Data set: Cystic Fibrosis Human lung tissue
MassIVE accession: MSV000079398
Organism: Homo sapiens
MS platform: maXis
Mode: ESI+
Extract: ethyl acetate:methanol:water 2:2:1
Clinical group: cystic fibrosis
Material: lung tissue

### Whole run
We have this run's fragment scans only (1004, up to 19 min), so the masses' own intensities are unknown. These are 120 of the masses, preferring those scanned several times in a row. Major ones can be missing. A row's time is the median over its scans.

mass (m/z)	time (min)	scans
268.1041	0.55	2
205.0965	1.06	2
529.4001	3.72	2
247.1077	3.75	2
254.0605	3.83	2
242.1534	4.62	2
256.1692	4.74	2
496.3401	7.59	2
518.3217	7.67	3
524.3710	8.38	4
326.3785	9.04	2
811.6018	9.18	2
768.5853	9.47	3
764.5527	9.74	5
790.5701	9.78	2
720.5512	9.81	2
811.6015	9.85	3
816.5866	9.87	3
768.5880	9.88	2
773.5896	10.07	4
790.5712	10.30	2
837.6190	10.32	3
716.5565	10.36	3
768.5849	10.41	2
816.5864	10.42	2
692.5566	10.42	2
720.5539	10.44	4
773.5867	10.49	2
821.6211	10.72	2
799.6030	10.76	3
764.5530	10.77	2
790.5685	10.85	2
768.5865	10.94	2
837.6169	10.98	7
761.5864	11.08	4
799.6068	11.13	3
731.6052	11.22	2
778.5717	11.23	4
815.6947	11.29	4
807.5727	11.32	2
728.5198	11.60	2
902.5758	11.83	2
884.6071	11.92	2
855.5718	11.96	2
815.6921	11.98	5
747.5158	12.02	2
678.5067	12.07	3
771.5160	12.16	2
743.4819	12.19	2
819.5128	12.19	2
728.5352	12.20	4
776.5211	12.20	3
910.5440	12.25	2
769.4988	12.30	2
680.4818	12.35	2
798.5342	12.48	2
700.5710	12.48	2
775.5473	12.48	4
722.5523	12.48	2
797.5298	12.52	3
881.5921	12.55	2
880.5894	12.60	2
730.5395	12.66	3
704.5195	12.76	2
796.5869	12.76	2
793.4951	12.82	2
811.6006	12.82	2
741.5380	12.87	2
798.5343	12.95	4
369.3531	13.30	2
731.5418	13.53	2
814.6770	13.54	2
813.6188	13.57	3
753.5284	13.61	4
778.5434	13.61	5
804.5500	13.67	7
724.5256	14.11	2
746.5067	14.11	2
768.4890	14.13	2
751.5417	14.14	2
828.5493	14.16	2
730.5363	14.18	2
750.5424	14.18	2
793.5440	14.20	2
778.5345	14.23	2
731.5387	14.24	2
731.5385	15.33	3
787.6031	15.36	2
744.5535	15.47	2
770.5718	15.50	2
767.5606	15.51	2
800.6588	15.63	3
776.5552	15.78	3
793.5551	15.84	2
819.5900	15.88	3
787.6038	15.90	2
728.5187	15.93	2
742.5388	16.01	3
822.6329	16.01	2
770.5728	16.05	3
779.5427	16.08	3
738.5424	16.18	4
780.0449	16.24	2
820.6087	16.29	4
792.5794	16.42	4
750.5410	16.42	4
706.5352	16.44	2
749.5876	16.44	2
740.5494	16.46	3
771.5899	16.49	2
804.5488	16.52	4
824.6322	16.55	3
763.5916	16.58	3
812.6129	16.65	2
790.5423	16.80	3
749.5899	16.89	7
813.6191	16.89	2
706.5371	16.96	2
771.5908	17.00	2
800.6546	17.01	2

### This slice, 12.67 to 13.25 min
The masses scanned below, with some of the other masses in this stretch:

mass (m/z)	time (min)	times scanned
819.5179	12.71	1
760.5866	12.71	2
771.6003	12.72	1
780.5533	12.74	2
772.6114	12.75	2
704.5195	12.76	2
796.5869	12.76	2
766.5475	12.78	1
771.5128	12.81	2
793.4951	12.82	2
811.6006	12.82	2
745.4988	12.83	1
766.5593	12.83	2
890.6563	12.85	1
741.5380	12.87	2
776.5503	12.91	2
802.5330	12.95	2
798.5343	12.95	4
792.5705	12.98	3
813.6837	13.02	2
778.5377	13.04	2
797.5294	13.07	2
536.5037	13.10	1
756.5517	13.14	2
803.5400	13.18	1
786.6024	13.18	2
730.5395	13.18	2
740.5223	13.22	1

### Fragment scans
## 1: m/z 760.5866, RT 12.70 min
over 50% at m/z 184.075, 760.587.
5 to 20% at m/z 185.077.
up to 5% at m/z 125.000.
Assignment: phosphatidylcholine; PC 34:1; C42H82NO8P; [M+H]+.

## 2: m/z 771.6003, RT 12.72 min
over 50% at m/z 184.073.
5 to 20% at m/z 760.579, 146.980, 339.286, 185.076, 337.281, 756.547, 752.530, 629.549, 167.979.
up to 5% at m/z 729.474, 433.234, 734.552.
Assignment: Probably SM 38:3;O3, C43H83N2O7P, as [M+H]+.
Peak assignments:
  433.234 C21H38O7P+

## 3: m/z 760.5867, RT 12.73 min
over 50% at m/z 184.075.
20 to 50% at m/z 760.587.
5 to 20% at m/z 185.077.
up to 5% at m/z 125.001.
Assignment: Fragments are those of a phosphatidylcholine. Mass fits PC 34:1, C42H82NO8P, as [M+H]+.

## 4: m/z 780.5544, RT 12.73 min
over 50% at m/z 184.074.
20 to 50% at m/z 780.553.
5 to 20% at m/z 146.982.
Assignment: C44H79NO8P+; most likely C44H78NO8P as [M+H]+. No structure assigned. Likely class: Glycerophospholipids.

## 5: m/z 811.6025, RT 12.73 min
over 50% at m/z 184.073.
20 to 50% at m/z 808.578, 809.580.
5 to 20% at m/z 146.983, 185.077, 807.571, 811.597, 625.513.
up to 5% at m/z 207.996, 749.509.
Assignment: Probably PC 38:4, C46H84NO8P, as [M+H]+. The selected precursor is its M+1 isotope peak.

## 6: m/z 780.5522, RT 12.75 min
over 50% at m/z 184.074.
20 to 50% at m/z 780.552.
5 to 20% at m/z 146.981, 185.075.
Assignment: C44H79NO8P+; most likely C44H78NO8P as [M+H]+. No structure assigned.

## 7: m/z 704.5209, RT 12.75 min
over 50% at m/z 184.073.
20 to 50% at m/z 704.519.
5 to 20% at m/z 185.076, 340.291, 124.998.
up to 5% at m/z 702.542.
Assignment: [M+H]+ of PC 30:1, C38H74NO8P (rule-based lipid annotation).

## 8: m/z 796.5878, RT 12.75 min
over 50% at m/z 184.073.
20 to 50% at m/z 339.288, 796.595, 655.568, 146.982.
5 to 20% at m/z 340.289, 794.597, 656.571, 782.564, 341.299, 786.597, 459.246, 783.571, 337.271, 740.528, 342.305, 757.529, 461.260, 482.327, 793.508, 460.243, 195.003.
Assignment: Ion formula probably C45H83NO8P+. Likely class: Glycerophospholipids.
Peak assignments:
  796.595 precursor
  782.564 C44H81NO8P+ (loss of CH2)
  740.528 C41H75NO8P+ (loss of C4H8)
  656.571 C39H79NO4P+
  655.568 C43H75O4+
  482.327 C23H49NO7P+
  460.243 C22H39NO7P+
  339.288 C21H39O3+

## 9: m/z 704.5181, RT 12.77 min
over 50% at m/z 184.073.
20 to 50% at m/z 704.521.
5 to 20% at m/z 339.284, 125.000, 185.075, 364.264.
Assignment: phosphatidylcholine; PC 30:1; C38H74NO8P; [M+H]+.

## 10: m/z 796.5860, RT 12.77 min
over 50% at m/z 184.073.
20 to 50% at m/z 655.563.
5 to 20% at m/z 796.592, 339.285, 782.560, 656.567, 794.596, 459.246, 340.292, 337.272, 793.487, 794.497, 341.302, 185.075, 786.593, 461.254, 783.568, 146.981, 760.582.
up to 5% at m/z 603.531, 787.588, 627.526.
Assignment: Composition C45H83NO8P+; not identified further. Likely class: Glycerophospholipids.
Peak assignments:
  796.592 precursor
  655.563 C43H75O4+
  337.272 C21H37O3+

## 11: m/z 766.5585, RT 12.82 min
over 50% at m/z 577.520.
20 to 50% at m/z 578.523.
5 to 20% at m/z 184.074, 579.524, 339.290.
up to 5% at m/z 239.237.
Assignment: Composition C40H81NO10P+; not identified further. Likely class: Glycerophospholipids.
Peak assignments:
  577.520 C37H69O4+
  339.290 C21H39O3+
  239.237 C16H31O+

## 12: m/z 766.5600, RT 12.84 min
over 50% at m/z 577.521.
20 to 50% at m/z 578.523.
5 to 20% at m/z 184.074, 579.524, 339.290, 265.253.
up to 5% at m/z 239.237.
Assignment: Composition C40H81NO10P+; not identified further.
Peak assignments:
  577.521 C37H69O4+
  339.290 C21H39O3+
  265.253 C18H33O+
  239.237 C16H31O+

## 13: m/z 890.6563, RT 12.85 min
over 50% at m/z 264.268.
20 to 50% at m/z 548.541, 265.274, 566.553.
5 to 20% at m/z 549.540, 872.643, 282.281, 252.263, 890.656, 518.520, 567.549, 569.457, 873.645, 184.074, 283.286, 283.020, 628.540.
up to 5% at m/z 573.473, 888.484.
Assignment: C48H92NO13+; most likely C48H91NO13 as [M+H]+. No structure assigned.
Peak assignments:
  890.656 precursor
  872.643 C48H90NO12+ (loss of H2O)
  573.473 C33H65O7+
  566.553 C36H72NO3+
  548.541 C36H70NO2+
  282.281 C18H36NO+
  264.268 C18H34N+

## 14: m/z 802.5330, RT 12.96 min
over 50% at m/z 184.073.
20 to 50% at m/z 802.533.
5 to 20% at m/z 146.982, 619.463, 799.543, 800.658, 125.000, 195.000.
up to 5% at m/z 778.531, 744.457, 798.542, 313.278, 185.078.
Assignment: Composition C44H78NNaO8P+; not identified further. This scan alone may not settle the call.
Peak assignments:
  802.533 precursor
  744.457 C40H68NNaO8P+ (loss of C4H10)

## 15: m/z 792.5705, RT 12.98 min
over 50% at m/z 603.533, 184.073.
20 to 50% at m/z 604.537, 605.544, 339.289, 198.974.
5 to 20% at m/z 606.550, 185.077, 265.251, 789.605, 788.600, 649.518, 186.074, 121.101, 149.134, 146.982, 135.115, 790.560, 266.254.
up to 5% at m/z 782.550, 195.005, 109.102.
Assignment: Ion formula probably C42H83NO10P+. Likely class: Glycerophospholipids. This scan alone may not settle the call.
Peak assignments:
  649.518 C36H74O7P+
  606.550 C38H72NO4+
  603.533 C39H71O4+
  339.289 C21H39O3+
  265.251 C18H33O+
  195.005 C5H8O6P+
  149.134 C11H17+
  121.101 C9H13+
  109.102 C8H13+

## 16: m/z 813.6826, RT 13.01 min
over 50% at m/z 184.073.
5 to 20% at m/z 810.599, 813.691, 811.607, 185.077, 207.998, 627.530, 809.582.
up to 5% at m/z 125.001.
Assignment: SM 42:2;O2, C47H93N2O6P, [M+H]+; sphingomyelin by its class-specific fragments.

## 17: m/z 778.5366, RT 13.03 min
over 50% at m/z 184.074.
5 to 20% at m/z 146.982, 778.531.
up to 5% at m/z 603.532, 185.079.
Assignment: [M+H]+ of PC 36:6, C44H76NO8P.

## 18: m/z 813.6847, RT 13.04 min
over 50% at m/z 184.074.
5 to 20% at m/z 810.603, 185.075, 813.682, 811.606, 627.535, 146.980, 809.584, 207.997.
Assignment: C47H94N2O6P+; most likely C47H93N2O6P as [M+H]+. No structure assigned. Likely class: Sphingolipids.

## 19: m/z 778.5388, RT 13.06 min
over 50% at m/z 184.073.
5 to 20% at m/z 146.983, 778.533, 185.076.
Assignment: [M+H]+ of PC 36:6, C44H76NO8P.

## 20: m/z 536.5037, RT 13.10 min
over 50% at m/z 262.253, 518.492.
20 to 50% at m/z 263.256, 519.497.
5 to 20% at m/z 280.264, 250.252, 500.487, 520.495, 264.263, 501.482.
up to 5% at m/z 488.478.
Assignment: C34H66NO3+; most likely C34H65NO3 as [M+H]+. No structure assigned.
Peak assignments:
  518.492 C34H64NO2+ (loss of H2O)
  500.487 C34H62NO+ (loss of 2 H2O)
  280.264 C18H34NO+
  262.253 C18H32N+
  250.252 C17H32N+

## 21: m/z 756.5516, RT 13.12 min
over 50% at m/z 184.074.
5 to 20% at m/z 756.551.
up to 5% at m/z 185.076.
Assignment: C42H79NO8P+; most likely C42H78NO8P as [M+H]+. No structure assigned. Likely class: Glycerophospholipids.

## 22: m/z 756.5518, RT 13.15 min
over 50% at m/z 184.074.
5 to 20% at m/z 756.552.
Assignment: C42H79NO8P+; most likely C42H78NO8P as [M+H]+. No structure assigned. Likely class: Glycerophospholipids.

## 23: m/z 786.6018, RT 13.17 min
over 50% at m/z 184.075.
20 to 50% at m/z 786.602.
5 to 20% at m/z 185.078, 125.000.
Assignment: Composition C44H85NO8P+; not identified further.

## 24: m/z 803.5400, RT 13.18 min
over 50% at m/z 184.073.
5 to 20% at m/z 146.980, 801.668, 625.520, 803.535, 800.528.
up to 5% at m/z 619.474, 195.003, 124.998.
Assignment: Ion formula probably C46H77NO8P+. The selected precursor is its M+1 isotope peak.

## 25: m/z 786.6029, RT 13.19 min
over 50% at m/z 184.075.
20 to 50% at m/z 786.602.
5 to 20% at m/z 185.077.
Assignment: Level 3: PC 36:2 | C44H84NO8P | [M+H]+.

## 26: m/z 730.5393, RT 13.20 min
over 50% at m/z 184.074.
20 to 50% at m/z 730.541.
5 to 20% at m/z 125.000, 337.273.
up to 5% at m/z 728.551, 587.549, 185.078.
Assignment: [M+H]+ of PC 32:2, C40H76NO8P (rule-based lipid annotation).
Peak assignments:
  730.541 precursor
  337.273 C21H37O3+

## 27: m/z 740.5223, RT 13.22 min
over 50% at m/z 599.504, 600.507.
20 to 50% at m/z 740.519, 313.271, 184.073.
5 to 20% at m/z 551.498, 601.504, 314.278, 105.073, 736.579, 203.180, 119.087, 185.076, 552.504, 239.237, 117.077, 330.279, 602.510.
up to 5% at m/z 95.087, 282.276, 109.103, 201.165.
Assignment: Composition C41H75NO8P+; not identified further. Likely class: Glycerophospholipids.
Peak assignments:
  740.519 precursor
  600.507 C35H71NO4P+
  599.504 C39H67O4+
  330.279 C22H36NO+
  313.271 C19H37O3+
  239.237 C16H31O+
  203.180 C15H23+
  201.165 C15H21+
  119.087 C9H11+
  95.087 C7H11+

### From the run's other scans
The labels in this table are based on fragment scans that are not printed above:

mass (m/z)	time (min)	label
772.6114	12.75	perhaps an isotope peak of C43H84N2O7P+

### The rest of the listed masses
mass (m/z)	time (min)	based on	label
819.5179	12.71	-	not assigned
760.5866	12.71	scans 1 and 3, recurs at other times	PC 34:1, C42H82NO8P [M+H]+ (perhaps background, or a peak's tail)
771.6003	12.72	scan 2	likely SM 38:3;O3, C43H83N2O7P [M+H]+
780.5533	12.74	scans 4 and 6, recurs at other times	probably C44H78NO8P [M+H]+ (perhaps background, or a peak's tail)
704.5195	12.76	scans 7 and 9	PC 30:1, C38H74NO8P [M+H]+
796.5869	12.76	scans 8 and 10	tentatively C45H83NO8P+
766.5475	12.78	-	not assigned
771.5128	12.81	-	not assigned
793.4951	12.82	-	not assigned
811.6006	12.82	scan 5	perhaps an isotope peak of C46H85NO8P+
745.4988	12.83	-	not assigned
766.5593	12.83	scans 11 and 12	C40H81NO10P+
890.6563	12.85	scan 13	probably C48H91NO13 [M+H]+
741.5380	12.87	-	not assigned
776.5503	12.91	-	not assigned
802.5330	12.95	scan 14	probably C44H78NNaO8P+
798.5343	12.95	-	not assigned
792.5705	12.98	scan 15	tentatively C42H83NO10P+
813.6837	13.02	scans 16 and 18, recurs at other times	SM 42:2;O2, C47H93N2O6P [M+H]+ (perhaps background, or a peak's tail)
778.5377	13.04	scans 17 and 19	PC 36:6, C44H76NO8P [M+H]+
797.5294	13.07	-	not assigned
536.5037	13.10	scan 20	probably C34H65NO3 [M+H]+
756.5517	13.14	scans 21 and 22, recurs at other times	probably C42H78NO8P [M+H]+ (perhaps background, or a peak's tail)
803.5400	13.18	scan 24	perhaps an isotope peak of C46H77NO8P+
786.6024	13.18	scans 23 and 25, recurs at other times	PC 36:2, C44H84NO8P [M+H]+ (perhaps background, or a peak's tail)
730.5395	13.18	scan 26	PC 32:2, C40H76NO8P [M+H]+
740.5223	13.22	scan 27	C41H75NO8P+